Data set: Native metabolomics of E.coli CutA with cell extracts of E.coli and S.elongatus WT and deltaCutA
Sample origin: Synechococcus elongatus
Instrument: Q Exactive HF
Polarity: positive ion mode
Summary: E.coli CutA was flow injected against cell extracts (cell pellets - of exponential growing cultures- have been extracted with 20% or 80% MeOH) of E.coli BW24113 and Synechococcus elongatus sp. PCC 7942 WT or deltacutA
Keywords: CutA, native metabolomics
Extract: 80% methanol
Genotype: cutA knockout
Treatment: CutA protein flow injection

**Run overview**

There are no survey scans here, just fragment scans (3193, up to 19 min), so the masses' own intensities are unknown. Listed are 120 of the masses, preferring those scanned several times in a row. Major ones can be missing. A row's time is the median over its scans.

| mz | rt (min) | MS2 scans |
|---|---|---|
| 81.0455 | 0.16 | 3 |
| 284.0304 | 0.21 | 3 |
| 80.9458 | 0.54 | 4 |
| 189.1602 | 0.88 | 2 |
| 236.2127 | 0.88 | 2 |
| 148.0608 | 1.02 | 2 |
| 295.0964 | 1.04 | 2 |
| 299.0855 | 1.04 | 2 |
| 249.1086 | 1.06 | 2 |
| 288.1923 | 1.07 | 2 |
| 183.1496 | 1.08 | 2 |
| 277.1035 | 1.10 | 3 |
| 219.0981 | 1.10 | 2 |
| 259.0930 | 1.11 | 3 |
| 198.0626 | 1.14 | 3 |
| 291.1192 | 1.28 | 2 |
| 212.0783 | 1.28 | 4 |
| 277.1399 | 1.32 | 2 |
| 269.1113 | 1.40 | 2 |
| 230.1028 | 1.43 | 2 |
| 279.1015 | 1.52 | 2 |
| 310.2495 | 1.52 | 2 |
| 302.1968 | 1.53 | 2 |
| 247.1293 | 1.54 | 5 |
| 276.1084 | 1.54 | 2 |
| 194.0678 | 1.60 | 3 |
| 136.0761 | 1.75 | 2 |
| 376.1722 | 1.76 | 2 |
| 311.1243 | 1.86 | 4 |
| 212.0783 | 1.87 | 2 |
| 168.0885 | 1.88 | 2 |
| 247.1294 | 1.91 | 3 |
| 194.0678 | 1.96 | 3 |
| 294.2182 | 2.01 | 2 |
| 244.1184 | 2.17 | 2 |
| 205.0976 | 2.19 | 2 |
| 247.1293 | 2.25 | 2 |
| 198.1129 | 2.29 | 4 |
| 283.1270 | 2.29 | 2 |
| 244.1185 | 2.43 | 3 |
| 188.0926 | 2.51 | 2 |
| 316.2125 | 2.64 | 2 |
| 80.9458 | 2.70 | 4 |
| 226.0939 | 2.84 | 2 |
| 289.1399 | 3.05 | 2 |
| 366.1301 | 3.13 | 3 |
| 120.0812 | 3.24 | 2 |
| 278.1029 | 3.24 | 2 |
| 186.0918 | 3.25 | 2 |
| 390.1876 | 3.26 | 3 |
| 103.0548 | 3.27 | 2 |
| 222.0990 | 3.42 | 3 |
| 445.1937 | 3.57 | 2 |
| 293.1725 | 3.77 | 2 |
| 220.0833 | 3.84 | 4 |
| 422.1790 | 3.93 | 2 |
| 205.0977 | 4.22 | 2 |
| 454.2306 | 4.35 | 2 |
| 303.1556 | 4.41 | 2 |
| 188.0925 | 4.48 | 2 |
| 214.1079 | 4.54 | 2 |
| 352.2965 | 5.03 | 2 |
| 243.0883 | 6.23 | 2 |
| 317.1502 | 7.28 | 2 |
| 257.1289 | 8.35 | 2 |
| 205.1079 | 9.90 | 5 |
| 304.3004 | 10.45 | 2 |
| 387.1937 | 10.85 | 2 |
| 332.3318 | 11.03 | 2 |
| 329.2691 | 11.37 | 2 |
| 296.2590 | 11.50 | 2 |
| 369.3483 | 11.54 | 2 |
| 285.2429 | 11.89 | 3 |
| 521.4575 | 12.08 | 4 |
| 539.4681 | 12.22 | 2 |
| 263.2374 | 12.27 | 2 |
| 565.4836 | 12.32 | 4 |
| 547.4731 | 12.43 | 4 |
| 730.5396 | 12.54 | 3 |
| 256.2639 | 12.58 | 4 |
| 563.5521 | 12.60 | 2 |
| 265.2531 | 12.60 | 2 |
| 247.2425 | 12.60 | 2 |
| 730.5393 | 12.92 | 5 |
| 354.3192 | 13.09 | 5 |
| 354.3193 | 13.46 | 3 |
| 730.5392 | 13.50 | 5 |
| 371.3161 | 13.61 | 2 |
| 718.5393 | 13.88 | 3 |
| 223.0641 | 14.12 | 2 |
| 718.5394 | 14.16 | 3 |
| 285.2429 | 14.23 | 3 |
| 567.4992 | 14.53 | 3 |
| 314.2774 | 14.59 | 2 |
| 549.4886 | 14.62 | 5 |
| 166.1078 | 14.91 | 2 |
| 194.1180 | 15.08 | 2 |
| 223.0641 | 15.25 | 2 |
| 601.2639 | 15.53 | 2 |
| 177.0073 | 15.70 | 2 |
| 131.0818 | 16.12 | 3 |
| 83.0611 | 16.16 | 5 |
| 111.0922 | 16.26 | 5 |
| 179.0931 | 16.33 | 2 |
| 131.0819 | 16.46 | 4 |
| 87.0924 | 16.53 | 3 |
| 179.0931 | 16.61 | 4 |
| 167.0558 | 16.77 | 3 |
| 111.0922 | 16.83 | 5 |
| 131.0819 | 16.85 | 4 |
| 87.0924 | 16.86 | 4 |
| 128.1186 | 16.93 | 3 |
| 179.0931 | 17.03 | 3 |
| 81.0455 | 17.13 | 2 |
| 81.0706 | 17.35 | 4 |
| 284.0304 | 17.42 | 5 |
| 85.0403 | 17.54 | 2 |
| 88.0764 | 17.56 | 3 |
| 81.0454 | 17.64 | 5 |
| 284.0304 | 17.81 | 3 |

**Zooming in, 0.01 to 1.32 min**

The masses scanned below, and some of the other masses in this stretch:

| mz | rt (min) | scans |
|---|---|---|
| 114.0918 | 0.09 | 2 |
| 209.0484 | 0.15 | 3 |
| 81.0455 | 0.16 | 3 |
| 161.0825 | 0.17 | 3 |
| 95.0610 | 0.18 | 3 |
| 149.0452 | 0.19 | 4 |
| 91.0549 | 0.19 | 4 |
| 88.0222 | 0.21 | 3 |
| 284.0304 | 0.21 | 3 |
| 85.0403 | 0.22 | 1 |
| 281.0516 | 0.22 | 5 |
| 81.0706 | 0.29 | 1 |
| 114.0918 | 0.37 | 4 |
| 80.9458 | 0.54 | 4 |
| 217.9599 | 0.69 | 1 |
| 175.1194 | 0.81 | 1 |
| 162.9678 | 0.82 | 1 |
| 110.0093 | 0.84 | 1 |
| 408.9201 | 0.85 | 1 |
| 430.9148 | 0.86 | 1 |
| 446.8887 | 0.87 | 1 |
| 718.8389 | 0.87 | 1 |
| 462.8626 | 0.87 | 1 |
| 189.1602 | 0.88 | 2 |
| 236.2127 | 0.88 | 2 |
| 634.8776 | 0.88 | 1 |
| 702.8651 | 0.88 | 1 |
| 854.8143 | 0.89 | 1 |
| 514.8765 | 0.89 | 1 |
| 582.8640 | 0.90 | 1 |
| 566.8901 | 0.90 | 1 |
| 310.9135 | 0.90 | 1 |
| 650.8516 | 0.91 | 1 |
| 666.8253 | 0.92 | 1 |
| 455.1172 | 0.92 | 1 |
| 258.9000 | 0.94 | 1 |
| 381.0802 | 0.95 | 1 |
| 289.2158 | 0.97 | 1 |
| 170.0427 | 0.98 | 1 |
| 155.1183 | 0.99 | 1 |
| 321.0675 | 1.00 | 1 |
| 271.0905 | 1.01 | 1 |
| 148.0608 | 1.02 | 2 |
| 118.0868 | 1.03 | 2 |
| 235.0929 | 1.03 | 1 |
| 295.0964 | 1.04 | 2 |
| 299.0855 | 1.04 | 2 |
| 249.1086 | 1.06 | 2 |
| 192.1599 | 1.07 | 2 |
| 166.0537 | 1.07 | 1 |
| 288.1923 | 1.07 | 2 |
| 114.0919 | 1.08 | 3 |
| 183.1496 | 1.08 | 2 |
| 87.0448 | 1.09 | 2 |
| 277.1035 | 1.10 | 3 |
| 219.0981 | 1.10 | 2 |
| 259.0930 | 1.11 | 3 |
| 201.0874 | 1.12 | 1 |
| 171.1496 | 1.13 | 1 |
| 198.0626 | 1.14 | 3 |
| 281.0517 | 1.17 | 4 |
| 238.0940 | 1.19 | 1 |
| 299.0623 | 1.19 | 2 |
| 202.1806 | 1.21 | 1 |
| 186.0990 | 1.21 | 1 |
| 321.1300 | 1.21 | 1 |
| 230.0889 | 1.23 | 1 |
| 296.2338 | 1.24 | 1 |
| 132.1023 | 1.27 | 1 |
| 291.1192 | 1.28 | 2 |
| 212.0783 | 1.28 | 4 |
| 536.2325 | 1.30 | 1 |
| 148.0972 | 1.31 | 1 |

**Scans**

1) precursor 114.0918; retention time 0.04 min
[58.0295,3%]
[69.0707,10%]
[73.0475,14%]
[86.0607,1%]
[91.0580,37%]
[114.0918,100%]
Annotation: Ion formula C6H12NO+; adduct and structure open.

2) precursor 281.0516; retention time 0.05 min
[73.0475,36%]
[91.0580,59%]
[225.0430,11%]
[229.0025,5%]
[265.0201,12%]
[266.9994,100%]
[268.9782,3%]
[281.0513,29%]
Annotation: Likely siloxane background ion.

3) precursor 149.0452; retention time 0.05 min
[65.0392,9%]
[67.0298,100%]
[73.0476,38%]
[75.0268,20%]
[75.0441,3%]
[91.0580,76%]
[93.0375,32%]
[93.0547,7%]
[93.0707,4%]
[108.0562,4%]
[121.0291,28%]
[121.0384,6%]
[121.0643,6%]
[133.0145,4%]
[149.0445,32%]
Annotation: Small ions: 93.0547 C3H9O3+, 67.0298 C3H3N2+.

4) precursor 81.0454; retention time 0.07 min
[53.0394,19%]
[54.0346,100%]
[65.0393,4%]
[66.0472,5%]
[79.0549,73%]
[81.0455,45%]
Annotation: Likely formula C4H4N2 ([M+H]+, ion C4H5N2+).
Ranked candidates for C4H4N2 [M+H]+:
- Pyrazine, c1cnccn1 (0.15)
- Pyrimidine, c1cncnc1 (0.15)
- Pyridazine, c1ccnnc1 (0.05)
- other (0.65)
Peaks:
- 54.0346 C3H4N+ (HCN lost)
- 81.0455 C4H5N2+ precursor

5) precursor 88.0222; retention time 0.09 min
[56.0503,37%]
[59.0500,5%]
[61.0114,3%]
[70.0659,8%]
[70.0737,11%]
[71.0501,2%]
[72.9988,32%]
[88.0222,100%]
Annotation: Likely formula C3H5NS ([M+H]+, ion C3H6NS+).
Ranked candidates for C3H5NS [M+H]+:
- Ethyl isothiocyanate, CCN=C=S (0.13)
- other (0.87)
Peaks:
- 56.0503 C3H6N+ (S lost)
- 61.0114 C2H5S+ (HCN lost)
- 88.0222 C3H6NS+ precursor

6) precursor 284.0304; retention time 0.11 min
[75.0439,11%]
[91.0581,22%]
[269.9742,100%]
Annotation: Likely inorganic or metal-containing ion. A better scan would help confirm this.

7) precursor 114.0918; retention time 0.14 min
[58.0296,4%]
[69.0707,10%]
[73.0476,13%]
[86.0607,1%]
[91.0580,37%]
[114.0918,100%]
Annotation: Ion formula C6H12NO+; adduct and structure open.

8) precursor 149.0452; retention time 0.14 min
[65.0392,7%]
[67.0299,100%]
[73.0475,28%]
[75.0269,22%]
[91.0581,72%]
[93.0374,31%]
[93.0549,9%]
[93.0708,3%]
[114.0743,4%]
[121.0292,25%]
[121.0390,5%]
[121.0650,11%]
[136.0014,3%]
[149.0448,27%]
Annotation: Small ions: 93.0549 C3H9O3+, 67.0299 C3H3N2+.

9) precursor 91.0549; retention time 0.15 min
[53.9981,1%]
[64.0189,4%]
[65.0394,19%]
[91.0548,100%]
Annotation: Best ion formula, uncertain: C7H7+.
Peaks:
- 65.0394 C5H5+ (C2H2 lost)
- 91.0548 C7H7+ precursor

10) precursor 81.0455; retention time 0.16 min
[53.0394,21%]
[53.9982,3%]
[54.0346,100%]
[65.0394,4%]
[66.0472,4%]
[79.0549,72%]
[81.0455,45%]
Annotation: Likely formula C4H4N2 ([M+H]+, ion C4H5N2+).
Ranked candidates for C4H4N2 [M+H]+:
- Pyrazine, c1cnccn1 (0.15)
- Pyrimidine, c1cncnc1 (0.15)
- Pyridazine, c1ccnnc1 (0.05)
- other (0.65)
Peaks:
- 54.0346 C3H4N+ (HCN lost)
- 81.0455 C4H5N2+ precursor

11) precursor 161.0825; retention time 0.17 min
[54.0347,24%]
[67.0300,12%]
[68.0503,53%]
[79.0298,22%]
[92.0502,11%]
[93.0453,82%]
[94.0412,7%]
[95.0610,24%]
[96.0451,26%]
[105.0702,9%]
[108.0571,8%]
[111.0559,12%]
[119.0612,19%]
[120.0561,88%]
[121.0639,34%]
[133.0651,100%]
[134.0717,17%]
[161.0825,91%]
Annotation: Ion formula C8H9N4+; adduct and structure open.
Peaks:
- 54.0347 C3H4N+
- 67.0300 C3H3N2+ (C5H6N2 lost)
- 68.0503 C4H6N+ (C4H3N3 lost)
- 79.0298 C4H3N2+ (C4H6N2 lost)
- 92.0502 C6H6N+ (C2H3N3 lost)
- 93.0453 C5H5N2+ (C3H4N2 lost)
- 94.0412 C4H4N3+ (C4H5N lost)
- 95.0610 C5H7N2+ (C3H2N2 lost)
- 108.0571 C5H6N3+ (C3H3N lost)
- 119.0612 C7H7N2+ (CH2N2 lost)
- 120.0561 C6H6N3+ (C2H3N lost)
- 121.0639 C6H7N3+•
- 134.0717 C7H8N3+ (HCN lost)
- 161.0825 C8H9N4+ precursor

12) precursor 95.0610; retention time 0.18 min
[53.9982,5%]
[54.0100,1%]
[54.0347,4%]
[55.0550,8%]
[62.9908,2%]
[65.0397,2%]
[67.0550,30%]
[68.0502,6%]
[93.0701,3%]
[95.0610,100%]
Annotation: Mass differences fit HCN to 68.0502. Small ions: 68.0502 C4H6N+, 67.0550 C5H7+.

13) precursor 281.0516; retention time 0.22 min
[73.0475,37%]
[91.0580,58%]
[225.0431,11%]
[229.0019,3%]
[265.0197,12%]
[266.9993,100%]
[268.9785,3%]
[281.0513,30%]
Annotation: Likely siloxane background ion.

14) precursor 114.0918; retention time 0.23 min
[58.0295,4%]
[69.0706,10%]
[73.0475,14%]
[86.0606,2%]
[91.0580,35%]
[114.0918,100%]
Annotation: Likely formula C6H11NO ([M+H]+, ion C6H12NO+).

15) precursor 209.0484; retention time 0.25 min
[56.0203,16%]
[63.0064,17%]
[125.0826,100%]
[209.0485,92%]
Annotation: Likely siloxane background ion. A better scan would help confirm this.

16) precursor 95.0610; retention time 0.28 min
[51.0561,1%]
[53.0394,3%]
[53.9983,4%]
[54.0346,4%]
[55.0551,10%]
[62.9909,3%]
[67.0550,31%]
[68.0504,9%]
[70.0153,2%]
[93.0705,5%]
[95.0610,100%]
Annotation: Mass differences fit HCN to 68.0504. Small ions: 67.0550 C5H7+.

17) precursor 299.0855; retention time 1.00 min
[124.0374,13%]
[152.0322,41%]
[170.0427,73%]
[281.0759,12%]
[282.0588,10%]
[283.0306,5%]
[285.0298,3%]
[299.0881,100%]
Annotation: [M+Na]+ of C10H16N2O7; best candidate, uncertain: .gamma.-Glutamyl-L-glutamic Acid, NC(CCC(=O)NC(CCC(=O)O)C(=O)O)C(=O)O. Likely class: Carboxylic acids and derivatives.
Ranked candidates for C10H16N2O7 [M+Na]+:
- .gamma.-Glutamyl-L-glutamic Acid, NC(CCC(=O)NC(CCC(=O)O)C(=O)O)C(=O)O (0.68)
- Glu-glu, NC(CCC(=O)O)C(=O)NC(CCC(=O)O)C(=O)O (0.23)
- other (0.09)
Peaks:
- 124.0374 C4H7NNaO2+
- 152.0322 C5H7NNaO3+
- 170.0427 C5H9NNaO4+
- 281.0759 C10H14N2NaO6+ (H2O lost)
- 282.0588 C10H13NNaO7+ (NH3 lost)
- 299.0881 C10H16N2NaO7+ precursor

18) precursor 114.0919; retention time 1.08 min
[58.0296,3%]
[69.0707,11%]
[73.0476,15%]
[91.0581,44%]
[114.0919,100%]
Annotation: Ion formula C6H12NO+; adduct and structure open.

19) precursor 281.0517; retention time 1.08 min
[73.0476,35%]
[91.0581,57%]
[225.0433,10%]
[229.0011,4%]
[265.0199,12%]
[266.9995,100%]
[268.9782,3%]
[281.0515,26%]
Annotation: Likely siloxane background ion.

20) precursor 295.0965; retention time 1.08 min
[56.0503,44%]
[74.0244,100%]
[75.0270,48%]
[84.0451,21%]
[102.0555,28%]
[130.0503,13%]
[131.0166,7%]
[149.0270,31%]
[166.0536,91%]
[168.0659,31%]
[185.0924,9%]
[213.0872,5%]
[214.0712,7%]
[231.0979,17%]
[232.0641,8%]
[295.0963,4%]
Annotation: [M+H]+ of C10H18N2O6S; best candidate, uncertain: gamma-Glutamyl-methionine sulfoxide, C[S+]([O-])CCC(NC(=O)CCC(N)C(=O)O)C(=O)O. Likely class: Carboxylic acids and derivatives.
Ranked candidates for C10H18N2O6S [M+H]+:
- gamma-Glutamyl-methionine sulfoxide, C[S+]([O-])CCC(NC(=O)CCC(N)C(=O)O)C(=O)O (0.55)
- C[S+]([O-])CCC(NC(=O)C(N)CCC(=O)O)C(=O)O (0.04)
- other (0.41)
Peaks:
- 56.0503 C3H6N+
- 74.0244 C2H4NO2+
- 84.0451 C4H6NO+
- 102.0555 C4H8NO2+
- 130.0503 C5H8NO3+
- 131.0166 C5H7O2S+
- 149.0270 C5H9O3S+
- 166.0536 C5H12NO3S+
- 168.0659 C8H10NO3+
- 185.0924 C8H13N2O3+
- 213.0872 C9H13N2O4+
- 214.0712 C9H12NO5+
- 231.0979 C9H15N2O5+ (CH4OS lost)
- 232.0641 C9H14NO4S+ (CH5NO2 lost)
- 295.0963 C10H19N2O6S+ precursor

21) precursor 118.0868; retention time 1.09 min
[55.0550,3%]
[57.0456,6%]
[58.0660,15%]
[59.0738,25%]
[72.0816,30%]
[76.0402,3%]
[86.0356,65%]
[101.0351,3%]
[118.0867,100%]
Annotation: Ion formula C5H12NO2+; adduct and structure open. Likely class: Carboxylic acids and derivatives.
Peaks:
- 55.0550 C4H7+ (CH5NO2 lost)
- 58.0660 C3H8N+ (C2H4O2 lost)
- 72.0816 C4H10N+ (CH2O2 lost)
- 76.0402 C2H6NO2+ (C3H6 lost)
- 118.0867 C5H12NO2+ precursor

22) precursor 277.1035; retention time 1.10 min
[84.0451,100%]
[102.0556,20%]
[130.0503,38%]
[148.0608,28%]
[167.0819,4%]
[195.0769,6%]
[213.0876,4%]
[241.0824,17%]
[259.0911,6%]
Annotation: Comes out with scan 17, and together they fit one molecule, C10H16N2O7, as [M+Na]+ there and [M+H]+ here. Likely .gamma.-Glutamyl-L-glutamic Acid, NC(CCC(=O)NC(CCC(=O)O)C(=O)O)C(=O)O (C10H16N2O7, [M+H]+). Likely class: Carboxylic acids and derivatives.
Ranked candidates for C10H16N2O7 [M+H]+:
- .gamma.-Glutamyl-L-glutamic Acid, NC(CCC(=O)NC(CCC(=O)O)C(=O)O)C(=O)O (0.80)
- Glu-glu, NC(CCC(=O)O)C(=O)NC(CCC(=O)O)C(=O)O (0.05)
- other (0.15)
Peaks:
- 84.0451 C4H6NO+
- 102.0556 C4H8NO2+ (piece *CCC(N)C(=O)O)
- 130.0503 C5H8NO3+ (piece *C(=O)CCC(N)C(=O)O)
- 148.0608 C5H10NO4+ (piece *NC(CCC(=O)O)C(=O)O)
- 167.0819 C8H11N2O2+
- 195.0769 C9H11N2O3+
- 213.0876 C9H13N2O4+ (CH2O2 + H2O lost)
- 241.0824 C10H13N2O5+ (2 H2O lost)

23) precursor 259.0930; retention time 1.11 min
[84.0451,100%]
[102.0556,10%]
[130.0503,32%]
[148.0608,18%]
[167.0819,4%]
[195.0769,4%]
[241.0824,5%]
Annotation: Elutes with scan 22, and together they fit one molecule, C10H16N2O7, as [M+H]+ there and [M+H-H2O]+ here. Going by this scan only: [M+H-H2O]+ of C10H16N2O7; a weak lead is Glu-glu, NC(CCC(=O)O)C(=O)NC(CCC(=O)O)C(=O)O or something close to it. Likely class: Carboxylic acids and derivatives.
Peaks:
- 84.0451 C4H6NO+
- 102.0556 C4H8NO2+
- 130.0503 C5H8NO3+
- 148.0608 C5H10NO4+
- 241.0824 C10H13N2O5+ (H2O lost)

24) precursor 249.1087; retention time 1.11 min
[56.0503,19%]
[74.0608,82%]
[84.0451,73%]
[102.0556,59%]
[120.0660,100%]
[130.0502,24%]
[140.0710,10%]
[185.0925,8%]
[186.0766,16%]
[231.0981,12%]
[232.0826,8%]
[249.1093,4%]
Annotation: Likely gamma-glutamylthreonine, CC(O)C(NC(=O)CCC(N)C(=O)O)C(=O)O (C9H16N2O6, [M+H]+). Likely class: Carboxylic acids and derivatives.
Ranked candidates for C9H16N2O6 [M+H]+:
- gamma-glutamylthreonine, CC(O)C(NC(=O)CCC(N)C(=O)O)C(=O)O (0.77)
- other (0.23)
Peaks:
- 56.0503 C3H6N+
- 74.0608 C3H8NO+
- 84.0451 C4H6NO+
- 102.0556 C4H8NO2+ (piece *CCC(N)C(=O)O)
- 120.0660 C4H10NO3+ (piece *NC(C(=O)O)C(C)O)
- 130.0502 C5H8NO3+ (piece *C(=O)CCC(N)C(=O)O)
- 140.0710 C7H10NO2+
- 185.0925 C8H13N2O3+ (CH2O2 + H2O lost)
- 186.0766 C8H12NO4+ (CH5NO2 lost)
- 231.0981 C9H15N2O5+ (H2O lost)
- 232.0826 C9H14NO6+ (NH3 lost)
- 249.1093 C9H17N2O6+ precursor

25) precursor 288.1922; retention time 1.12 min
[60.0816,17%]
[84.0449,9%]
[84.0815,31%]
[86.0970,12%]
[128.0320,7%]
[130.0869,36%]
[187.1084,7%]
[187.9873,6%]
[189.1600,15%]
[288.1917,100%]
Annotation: Best ion formula, uncertain: C13H26N3O4+.
Ranked candidates for C13H26N3O4 [M]+:
- CC(=O)NCC(=O)NC(CCCC[N+](C)(C)C)C(=O)O (in silico) (0.17)
- other (0.83)
Peaks:
- 60.0816 C3H10N+
- 84.0449 C4H6NO+
- 84.0815 C5H10N+
- 86.0970 C5H12N+
- 130.0869 C6H12NO2+
- 187.1084 C8H15N2O3+
- 189.1600 C9H21N2O2+ (C4H5NO2 lost)
- 288.1917 C13H26N3O4+ precursor

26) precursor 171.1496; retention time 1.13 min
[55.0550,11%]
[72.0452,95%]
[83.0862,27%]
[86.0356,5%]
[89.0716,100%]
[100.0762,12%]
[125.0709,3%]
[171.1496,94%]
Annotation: Likely formula C9H18N2O ([M+H]+, ion C9H19N2O+).
Ranked candidates for C9H18N2O [M+H]+:
- 3-Cyclohexyl-1,1-dimethylurea, CN(C)C(=O)NC1CCCCC1 (0.28)
- other (0.72)
Peaks:
- 55.0550 C4H7+
- 72.0452 C3H6NO+ (C6H13N lost)
- 83.0862 C6H11+ (C3H8N2O lost)
- 89.0716 C3H9N2O+ (C6H10 lost)
- 100.0762 C5H10NO+ (C4H9N lost)
- 171.1496 C9H19N2O+ precursor

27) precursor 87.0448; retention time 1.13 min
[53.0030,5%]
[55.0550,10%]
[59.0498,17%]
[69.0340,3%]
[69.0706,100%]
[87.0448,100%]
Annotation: Mass differences fit CO to 59.0498. Small ions: 59.0498 C3H7O+, 55.0550 C4H7+.

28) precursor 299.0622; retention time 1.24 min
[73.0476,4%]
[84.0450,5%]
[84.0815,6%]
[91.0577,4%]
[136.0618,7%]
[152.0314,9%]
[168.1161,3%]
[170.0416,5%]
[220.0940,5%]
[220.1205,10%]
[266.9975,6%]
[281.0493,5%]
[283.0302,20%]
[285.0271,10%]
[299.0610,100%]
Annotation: Small ions: 84.0815 C5H10N+, 84.0450 C4H6NO+. Commonly read as 84.0815 (lysine or pipecolate immonium), 84.0450 (glutamate or glutamine fragment), though other structures fit.

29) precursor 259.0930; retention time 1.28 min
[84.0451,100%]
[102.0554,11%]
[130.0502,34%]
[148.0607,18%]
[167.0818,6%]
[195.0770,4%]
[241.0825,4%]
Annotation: Appears at about the same time as scan 22, and the two masses fit one molecule, C10H16N2O7, as [M+H]+ there and [M+H-H2O]+ here. Without that clue: [M+H-H2O]+ of C10H16N2O7; a weak lead is Glu-glu, NC(CCC(=O)O)C(=O)NC(CCC(=O)O)C(=O)O or something close to it. Likely class: Carboxylic acids and derivatives.
Peaks:
- 84.0451 C4H6NO+
- 102.0554 C4H8NO2+
- 130.0502 C5H8NO3+
- 148.0607 C5H10NO4+
- 167.0818 C8H11N2O2+ (C2H4O4 lost)
- 241.0825 C10H13N2O5+ (H2O lost)

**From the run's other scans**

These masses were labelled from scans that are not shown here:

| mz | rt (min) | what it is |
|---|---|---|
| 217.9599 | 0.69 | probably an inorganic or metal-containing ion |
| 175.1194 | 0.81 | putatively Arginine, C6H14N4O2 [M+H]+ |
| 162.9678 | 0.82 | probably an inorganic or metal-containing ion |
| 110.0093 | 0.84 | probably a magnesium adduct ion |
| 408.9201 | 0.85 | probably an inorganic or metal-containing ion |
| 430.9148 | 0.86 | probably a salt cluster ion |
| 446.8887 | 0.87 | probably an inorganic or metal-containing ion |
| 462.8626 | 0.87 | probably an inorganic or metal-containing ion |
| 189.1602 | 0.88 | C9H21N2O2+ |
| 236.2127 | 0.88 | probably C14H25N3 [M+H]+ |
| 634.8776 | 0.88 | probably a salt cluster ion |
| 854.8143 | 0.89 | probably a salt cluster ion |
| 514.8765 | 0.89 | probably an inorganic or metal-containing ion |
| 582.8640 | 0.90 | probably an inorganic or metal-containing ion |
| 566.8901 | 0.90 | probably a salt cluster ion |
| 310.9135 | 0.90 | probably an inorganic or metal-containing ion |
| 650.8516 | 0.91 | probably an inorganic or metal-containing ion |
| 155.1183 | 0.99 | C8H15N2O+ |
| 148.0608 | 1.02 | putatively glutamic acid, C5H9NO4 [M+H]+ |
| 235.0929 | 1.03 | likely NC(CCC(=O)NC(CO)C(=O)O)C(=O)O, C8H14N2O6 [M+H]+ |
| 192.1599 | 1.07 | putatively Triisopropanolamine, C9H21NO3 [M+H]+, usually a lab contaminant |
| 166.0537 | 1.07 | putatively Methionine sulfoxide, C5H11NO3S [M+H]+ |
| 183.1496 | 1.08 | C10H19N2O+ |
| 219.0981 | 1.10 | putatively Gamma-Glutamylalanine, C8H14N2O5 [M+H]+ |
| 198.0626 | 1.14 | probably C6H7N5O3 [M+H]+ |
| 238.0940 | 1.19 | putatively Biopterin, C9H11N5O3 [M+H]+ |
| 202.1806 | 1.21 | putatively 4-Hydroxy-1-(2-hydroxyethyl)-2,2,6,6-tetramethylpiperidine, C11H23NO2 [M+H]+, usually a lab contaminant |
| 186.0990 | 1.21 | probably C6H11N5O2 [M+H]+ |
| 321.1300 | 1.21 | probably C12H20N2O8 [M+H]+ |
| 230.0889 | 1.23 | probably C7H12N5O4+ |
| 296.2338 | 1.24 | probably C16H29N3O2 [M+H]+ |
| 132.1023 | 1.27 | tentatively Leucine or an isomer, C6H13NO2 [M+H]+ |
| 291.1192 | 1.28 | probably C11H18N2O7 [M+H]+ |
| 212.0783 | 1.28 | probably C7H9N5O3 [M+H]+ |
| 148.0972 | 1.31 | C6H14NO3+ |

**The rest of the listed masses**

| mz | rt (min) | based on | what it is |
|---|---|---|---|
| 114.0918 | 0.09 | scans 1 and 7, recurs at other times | probably C6H12NO+ (perhaps background, or a peak's tail) |
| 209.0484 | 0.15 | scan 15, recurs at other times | probably a siloxane background ion (perhaps background, or a peak's tail) |
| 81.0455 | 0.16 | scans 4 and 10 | probably C4H4N2 [M+H]+ |
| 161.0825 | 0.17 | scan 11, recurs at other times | C8H9N4+ (perhaps background, or a peak's tail) |
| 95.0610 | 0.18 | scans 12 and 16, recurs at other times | unlabelled (perhaps background, or a peak's tail) |
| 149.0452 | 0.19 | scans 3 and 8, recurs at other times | unlabelled (perhaps background, or a peak's tail) |
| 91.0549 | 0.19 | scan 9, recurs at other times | tentatively C7H7+ (perhaps background, or a peak's tail) |
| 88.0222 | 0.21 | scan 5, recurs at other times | probably C3H5NS [M+H]+ (perhaps background, or a peak's tail) |
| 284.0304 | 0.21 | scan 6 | probably an inorganic or metal-containing ion |
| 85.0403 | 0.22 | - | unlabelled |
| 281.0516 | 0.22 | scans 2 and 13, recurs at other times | probably a siloxane background ion (perhaps background, or a peak's tail) |
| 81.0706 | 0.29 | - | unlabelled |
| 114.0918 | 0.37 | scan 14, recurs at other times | probably C6H11NO [M+H]+ (perhaps background, or a peak's tail) |
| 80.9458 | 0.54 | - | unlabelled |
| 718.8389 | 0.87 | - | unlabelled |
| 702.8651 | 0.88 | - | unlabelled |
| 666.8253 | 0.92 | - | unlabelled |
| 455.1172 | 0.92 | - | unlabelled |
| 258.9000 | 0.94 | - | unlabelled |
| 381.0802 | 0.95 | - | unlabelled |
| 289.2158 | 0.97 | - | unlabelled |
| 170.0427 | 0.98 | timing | probably [M+Na]+ of the molecule that gives 148.0608 (putatively glutamic acid) |
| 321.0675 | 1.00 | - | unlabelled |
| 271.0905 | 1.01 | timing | probably [M+Na]+ of the molecule that gives 249.1086 (likely gamma-glutamylthreonine) |
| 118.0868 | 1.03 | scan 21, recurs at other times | C5H12NO2+ (perhaps background, or a peak's tail) |
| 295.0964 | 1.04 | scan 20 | tentatively gamma-Glutamyl-methionine sulfoxide, C10H18N2O6S [M+H]+ |
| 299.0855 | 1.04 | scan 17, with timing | probably [M+Na]+ of the molecule that gives 277.1035 (likely .gamma.-Glutamyl-L-glutamic Acid) |
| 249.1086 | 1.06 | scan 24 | likely gamma-glutamylthreonine, C9H16N2O6 [M+H]+ |
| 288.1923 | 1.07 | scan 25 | tentatively C13H26N3O4+ |
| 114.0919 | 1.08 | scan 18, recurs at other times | probably C6H12NO+ (perhaps background, or a peak's tail) |
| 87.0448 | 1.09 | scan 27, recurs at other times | unlabelled (perhaps background, or a peak's tail) |
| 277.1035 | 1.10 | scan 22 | likely .gamma.-Glutamyl-L-glutamic Acid, C10H16N2O7 [M+H]+ |
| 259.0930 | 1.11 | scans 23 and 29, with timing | tentatively Glu-glu or an isomer, C10H16N2O7 [M+H-H2O]+, though it may just be [M+H-H2O]+ of the molecule that gives 277.1035 (likely .gamma.-Glutamyl-L-glutamic Acid) |
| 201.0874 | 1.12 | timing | probably [M+H-H2O]+ of the molecule that gives 219.0981 (putatively Gamma-Glutamylalanine) |
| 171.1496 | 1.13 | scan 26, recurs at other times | probably C9H18N2O [M+H]+ (perhaps background, or a peak's tail) |
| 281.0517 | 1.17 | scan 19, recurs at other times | probably a siloxane background ion (perhaps background, or a peak's tail) |
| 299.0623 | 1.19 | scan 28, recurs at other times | unlabelled (perhaps background, or a peak's tail) |
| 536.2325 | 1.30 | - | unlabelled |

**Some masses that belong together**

- At 1.02 min, 2 masses probably come from one molecule, putatively glutamic acid (C5H9NO4): 148.0608 [M+H]+ and 170.0427 [M+Na]+.
- At 1.06 min, 2 masses probably come from one molecule, likely gamma-glutamylthreonine (C9H16N2O6): 249.1086 [M+H]+ and 271.0905 [M+Na]+.
- At 1.10 min, 2 masses probably come from one molecule, likely .gamma.-Glutamyl-L-glutamic Acid (C10H16N2O7): 277.1035 [M+H]+ and 299.0855 [M+Na]+.
- At 1.10 min, 2 masses probably come from one molecule, putatively Gamma-Glutamylalanine (C8H14N2O5): 219.0981 [M+H]+ and 201.0874 [M+H-H2O]+.